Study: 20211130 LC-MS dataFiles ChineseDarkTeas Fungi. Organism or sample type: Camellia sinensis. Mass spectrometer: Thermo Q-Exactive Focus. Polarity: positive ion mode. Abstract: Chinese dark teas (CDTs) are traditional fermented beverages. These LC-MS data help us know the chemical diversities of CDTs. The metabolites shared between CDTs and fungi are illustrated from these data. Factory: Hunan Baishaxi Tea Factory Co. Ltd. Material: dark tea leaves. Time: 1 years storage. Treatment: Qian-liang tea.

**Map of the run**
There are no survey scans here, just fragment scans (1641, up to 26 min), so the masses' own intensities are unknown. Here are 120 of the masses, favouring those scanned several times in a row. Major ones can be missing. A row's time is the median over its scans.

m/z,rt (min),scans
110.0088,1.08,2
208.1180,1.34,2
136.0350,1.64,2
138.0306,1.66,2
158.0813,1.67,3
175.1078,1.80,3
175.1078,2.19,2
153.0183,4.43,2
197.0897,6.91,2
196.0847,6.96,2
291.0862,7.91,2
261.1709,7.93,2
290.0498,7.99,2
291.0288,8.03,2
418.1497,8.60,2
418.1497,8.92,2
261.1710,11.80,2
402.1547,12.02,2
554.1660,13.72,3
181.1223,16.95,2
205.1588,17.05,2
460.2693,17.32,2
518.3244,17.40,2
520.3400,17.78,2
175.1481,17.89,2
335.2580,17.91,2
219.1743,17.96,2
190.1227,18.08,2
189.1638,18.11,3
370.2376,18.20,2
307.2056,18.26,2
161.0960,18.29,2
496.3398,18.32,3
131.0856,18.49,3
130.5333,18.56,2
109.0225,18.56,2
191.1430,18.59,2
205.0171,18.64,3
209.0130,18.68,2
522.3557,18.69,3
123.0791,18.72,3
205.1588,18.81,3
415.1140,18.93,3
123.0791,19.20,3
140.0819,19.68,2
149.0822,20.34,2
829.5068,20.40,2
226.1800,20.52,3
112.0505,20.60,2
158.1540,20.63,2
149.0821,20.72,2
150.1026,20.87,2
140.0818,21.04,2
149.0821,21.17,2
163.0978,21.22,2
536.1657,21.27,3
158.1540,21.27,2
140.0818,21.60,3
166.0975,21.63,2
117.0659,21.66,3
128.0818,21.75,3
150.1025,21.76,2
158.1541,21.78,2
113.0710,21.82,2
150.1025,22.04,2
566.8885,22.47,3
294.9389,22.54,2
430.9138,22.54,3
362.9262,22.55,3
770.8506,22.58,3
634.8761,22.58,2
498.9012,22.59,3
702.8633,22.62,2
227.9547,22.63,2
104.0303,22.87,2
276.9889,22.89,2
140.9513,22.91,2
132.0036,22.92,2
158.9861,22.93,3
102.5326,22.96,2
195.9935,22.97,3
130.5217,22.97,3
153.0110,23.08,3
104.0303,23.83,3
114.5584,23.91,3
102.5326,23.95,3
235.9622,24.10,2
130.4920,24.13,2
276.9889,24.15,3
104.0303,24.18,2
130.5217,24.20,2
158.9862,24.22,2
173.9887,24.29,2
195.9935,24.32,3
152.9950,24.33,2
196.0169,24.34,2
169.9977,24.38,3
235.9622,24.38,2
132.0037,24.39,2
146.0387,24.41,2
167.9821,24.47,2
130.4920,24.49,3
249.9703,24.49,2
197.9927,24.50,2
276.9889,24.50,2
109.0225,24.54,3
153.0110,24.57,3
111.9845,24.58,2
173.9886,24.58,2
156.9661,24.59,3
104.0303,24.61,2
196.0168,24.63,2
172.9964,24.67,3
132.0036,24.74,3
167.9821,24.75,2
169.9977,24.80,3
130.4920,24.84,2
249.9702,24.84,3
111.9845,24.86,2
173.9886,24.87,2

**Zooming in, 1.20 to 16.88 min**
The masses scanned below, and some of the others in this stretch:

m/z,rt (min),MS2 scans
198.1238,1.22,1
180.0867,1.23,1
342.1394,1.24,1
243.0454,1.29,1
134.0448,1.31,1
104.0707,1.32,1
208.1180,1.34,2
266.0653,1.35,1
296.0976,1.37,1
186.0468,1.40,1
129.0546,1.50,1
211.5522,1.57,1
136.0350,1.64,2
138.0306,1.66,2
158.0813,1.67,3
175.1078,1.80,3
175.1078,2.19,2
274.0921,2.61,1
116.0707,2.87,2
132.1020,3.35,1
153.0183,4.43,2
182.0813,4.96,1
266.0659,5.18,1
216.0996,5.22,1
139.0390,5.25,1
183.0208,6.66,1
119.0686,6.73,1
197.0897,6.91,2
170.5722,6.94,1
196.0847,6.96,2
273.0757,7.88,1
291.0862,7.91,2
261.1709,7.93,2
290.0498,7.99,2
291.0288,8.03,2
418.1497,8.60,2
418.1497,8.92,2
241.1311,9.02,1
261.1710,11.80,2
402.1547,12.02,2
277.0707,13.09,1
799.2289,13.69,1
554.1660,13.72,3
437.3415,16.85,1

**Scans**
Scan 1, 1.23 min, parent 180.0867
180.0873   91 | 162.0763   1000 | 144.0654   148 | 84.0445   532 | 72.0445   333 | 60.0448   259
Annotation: Likely formula C6H13NO5 ([M+H]+, ion C6H14NO5+). Likely class: Organooxygen compounds.
Fragment ions:
m/z 180.0873 C6H14NO5+ (precursor)
m/z 162.0763 C6H12NO4+ (H2O lost)
m/z 144.0654 C6H10NO3+ (2 H2O lost)
m/z 84.0445 C4H6NO+
m/z 72.0445 C3H6NO+ (C3H8O4 lost)
m/z 60.0448 C2H6NO+ (C4H8O4 lost)
Possible structures for C6H13NO5 [M+H]+ (probability):
Glucosamine, NC1C(O)OC(CO)C(O)C1O: 0.16
2-amino-3,4,5,6-tetrahydroxyhexanal, NC(C=O)C(O)C(O)C(O)CO: 0.08
Kanosamine, NC(C(O)C=O)C(O)C(O)CO: 0.04
other: 0.72

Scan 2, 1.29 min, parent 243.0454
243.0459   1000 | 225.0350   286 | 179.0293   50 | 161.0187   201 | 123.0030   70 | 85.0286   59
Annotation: Neutral losses: H2O to 225.0350, CH2O2 + H2O to 179.0293. Fragments with one fitting formula: 85.0286 C4H5O2+. Candidate ion formulas, none certain: C8H16ClO4S+ 0.12.

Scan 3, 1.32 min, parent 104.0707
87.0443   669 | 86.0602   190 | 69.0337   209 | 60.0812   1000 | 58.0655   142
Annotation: Tentatively gamma-Aminobutyric acid, NCCCC(=O)O (C4H9NO2, [M+H]+).
Fragment ions:
m/z 87.0443 C4H7O2+ (NH3 lost)
m/z 86.0602 C4H8NO+ (H2O lost)
m/z 69.0337 C4H5O+ (H2O + NH3 lost)
m/z 60.0812 C3H10N+ (CO2 lost)
m/z 58.0655 C3H8N+ (CH2O2 lost)
Possible structures for C4H9NO2 [M+H]+ (probability):
gamma-Aminobutyric acid, NCCCC(=O)O: 0.58
3-Aminobutanoic acid, CC(N)CC(=O)O: 0.04
other: 0.38

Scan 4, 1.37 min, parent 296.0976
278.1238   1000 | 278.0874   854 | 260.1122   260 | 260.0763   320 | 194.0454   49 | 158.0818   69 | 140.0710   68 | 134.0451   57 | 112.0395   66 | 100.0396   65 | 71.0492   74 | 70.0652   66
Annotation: Likely formula C10H17NO9 ([M+H]+, ion C10H18NO9+).

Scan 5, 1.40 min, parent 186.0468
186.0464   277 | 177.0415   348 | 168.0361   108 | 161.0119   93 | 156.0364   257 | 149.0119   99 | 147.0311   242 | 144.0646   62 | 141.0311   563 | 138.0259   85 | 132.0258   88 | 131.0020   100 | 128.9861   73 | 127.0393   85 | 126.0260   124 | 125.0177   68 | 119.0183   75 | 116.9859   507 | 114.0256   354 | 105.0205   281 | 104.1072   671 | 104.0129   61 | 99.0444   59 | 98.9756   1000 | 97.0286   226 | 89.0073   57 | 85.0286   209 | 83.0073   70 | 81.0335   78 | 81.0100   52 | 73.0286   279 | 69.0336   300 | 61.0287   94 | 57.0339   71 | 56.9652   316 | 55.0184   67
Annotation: Neutral losses: H2O to 168.0361, CH2O to 156.0364, C2H4O2 to 126.0260.

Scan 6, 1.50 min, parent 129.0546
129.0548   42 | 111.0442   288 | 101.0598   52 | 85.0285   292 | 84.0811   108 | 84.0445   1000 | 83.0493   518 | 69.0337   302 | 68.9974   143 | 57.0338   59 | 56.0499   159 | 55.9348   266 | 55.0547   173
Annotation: Neutral losses: H2O to 111.0442, CH2O2 to 83.0493, C2H4O2 to 69.0337, C2H2O3 to 55.0547. Fragments with one fitting formula: 111.0442 C6H7O2+, 101.0598 C5H9O2+, 85.0285 C4H5O2+, 84.0445 C4H6NO+, 83.0493 C5H7O+, 69.0337 C4H5O+, 57.0338 C3H5O+, 56.0499 C3H6N+, 55.0547 C4H7+.

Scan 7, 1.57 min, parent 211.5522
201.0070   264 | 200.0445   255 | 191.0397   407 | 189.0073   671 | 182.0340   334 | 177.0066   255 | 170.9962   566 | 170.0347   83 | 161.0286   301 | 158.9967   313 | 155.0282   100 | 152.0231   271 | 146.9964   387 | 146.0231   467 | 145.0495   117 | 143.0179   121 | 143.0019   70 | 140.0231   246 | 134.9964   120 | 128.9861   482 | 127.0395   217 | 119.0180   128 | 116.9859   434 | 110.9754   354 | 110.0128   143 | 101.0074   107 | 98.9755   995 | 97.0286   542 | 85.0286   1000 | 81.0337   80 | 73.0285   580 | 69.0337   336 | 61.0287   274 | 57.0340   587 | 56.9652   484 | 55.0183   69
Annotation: Unassigned.

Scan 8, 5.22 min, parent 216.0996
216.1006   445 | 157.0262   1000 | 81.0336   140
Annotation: Likely formula C11H15NO2 ([M+Na]+, ion C11H15NNaO2+).
Fragment ions:
m/z 216.1006 C11H15NNaO2+ (precursor)
m/z 157.0262 C8H6NaO2+ (C3H9N lost)
m/z 81.0336 C5H5O+ (C6H10NNaO lost)

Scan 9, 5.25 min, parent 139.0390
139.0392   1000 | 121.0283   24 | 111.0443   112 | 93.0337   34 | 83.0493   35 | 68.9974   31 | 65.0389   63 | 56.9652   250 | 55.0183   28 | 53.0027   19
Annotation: Likely formula C7H6O3 ([M+H]+, ion C7H7O3+).
Fragment ions:
m/z 139.0392 C7H7O3+ (precursor)
m/z 121.0283 C7H5O2+ (H2O lost)
m/z 111.0443 C6H7O2+ (CO lost)
m/z 93.0337 C6H5O+ (CH2O2 lost)
m/z 83.0493 C5H7O+ (C2O2 lost)
m/z 68.9974 C3HO2+ (C4H6O lost)
m/z 65.0389 C5H5+ (C2H2O3 lost)
m/z 55.0183 C3H3O+ (C4H4O2 lost)
m/z 53.0027 C3HO+ (C4H6O2 lost)
Possible structures for C7H6O3 [M+H]+ (probability):
O=c1ccc(O)ccc1O (in silico): 0.08
O=c1ccc(O)cc(O)c1 (in silico): 0.07
other: 0.85

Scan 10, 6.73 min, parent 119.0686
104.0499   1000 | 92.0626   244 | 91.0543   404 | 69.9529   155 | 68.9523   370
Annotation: Tentative composition C8H8N+. The selected precursor is its M+1 isotope peak.

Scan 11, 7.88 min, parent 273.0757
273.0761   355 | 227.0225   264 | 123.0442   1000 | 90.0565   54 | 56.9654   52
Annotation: Tentative composition C15H13O5+. This scan alone may not settle the call.
Fragment ions:
m/z 273.0761 C15H13O5+ (precursor)
m/z 123.0442 C7H7O2+ (C8H6O3 lost)

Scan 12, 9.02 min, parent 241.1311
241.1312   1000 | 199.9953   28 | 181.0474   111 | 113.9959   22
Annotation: Ion formula C13H18N2NaO+; adduct and structure open. Another ion of the same compound would help confirm this.

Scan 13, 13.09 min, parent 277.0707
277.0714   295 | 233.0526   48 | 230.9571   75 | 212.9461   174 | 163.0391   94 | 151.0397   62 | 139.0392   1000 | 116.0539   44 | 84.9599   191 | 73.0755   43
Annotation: The ion at 139.0392 would be the monomer if this is a proton-bound dimer. Candidate ion formulas, none certain: C14H13O6+ 0.67. Top candidate: [M+H]+ of C14H12O6. If C14H13O6+: assigned product ions: 163.0391 C9H7O3+, 151.0397 C8H7O3+, 139.0392 C7H7O3+.

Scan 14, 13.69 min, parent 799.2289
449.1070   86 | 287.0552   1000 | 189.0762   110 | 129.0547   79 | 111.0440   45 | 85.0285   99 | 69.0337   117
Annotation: Tentatively CC(=O)OC1C(C)OC(OCC2OC(Oc3c(-c4ccc(O)cc4)oc4cc(O)cc(O)c4c3=O)C(OC3OC(CO)C(O)C(O)C3O)C(O)C2O)C(O)C1O or a related isomer (C35H42O21, [M+H]+). Likely class: Flavonoids.
Fragment ions:
m/z 287.0552 C15H11O6+
m/z 189.0762 C8H13O5+
m/z 129.0547 C6H9O3+
m/z 111.0440 C6H7O2+
m/z 85.0285 C4H5O2+
m/z 69.0337 C4H5O+
Possible structures for C35H42O21 [M+H]+ (probability):
CC(=O)OC1C(C)OC(OCC2OC(Oc3c(-c4ccc(O)cc4)oc4cc(O)cc(O)c4c3=O)C(OC3OC(CO)C(O)C(O)C3O)C(O)C2O)C(O)C1O: 0.08
CC(=O)OC1C(C)OC(OC2C(Oc3c(-c4ccc(O)cc4)oc4cc(OC5OC(CO)C(O)C(O)C5O)cc(O)c4c3=O)OC(CO)C(O)C2O)C(O)C1O (in silico): 0.05
other: 0.87

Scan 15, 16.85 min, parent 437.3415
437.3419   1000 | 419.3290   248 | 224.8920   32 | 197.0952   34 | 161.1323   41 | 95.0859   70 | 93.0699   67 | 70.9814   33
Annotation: Ion formula C30H45O2+; adduct and structure open. This scan alone may not settle the call.

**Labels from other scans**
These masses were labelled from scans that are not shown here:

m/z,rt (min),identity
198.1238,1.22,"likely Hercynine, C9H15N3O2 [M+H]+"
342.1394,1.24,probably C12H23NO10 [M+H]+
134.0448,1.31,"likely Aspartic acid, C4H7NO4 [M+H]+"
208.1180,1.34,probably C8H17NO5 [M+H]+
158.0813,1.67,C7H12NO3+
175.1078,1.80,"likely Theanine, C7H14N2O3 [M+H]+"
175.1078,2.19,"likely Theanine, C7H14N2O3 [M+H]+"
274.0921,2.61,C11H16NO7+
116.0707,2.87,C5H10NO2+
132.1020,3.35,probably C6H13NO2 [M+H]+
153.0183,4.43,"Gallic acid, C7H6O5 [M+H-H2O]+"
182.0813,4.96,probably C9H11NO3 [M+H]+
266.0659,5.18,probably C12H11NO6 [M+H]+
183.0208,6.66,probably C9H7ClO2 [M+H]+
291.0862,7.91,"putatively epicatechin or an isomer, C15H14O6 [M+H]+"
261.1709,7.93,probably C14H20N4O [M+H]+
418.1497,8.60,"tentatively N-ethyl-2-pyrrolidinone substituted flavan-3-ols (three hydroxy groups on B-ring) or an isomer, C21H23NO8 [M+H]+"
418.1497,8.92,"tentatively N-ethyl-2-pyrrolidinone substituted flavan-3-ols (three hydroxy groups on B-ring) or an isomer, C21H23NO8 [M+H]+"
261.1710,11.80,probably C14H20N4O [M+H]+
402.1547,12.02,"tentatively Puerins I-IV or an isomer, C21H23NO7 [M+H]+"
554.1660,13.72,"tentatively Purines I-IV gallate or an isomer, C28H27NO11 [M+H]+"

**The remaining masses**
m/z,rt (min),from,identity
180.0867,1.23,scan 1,probably C6H13NO5 [M+H]+
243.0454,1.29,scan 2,unknown
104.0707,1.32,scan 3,"tentatively gamma-Aminobutyric acid, C4H9NO2 [M+H]+"
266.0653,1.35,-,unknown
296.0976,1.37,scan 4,probably C10H17NO9 [M+H]+
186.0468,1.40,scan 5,unknown
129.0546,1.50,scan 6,unknown
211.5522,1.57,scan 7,unknown
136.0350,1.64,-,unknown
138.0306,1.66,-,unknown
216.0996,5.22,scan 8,probably C11H15NO2 [M+Na]+
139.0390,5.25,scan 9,probably C7H6O3 [M+H]+
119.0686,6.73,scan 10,perhaps an isotope peak of C8H8N+
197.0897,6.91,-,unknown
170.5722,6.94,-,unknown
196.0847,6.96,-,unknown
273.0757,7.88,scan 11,tentatively C15H13O5+
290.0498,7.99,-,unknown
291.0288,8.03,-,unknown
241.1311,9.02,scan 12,probably C13H18N2NaO+
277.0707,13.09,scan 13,unknown
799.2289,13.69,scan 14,"tentatively CC(=O)OC1C(C)OC(OCC2OC(Oc3c(-c4ccc(O)cc4)oc4cc(O)cc(O)c4c3=O)C(OC3OC(CO)C(O)C(O)C3O)C(O)C2O)C(O)C1O or an isomer, C35H42O21 [M+H]+"
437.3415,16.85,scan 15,probably C30H45O2+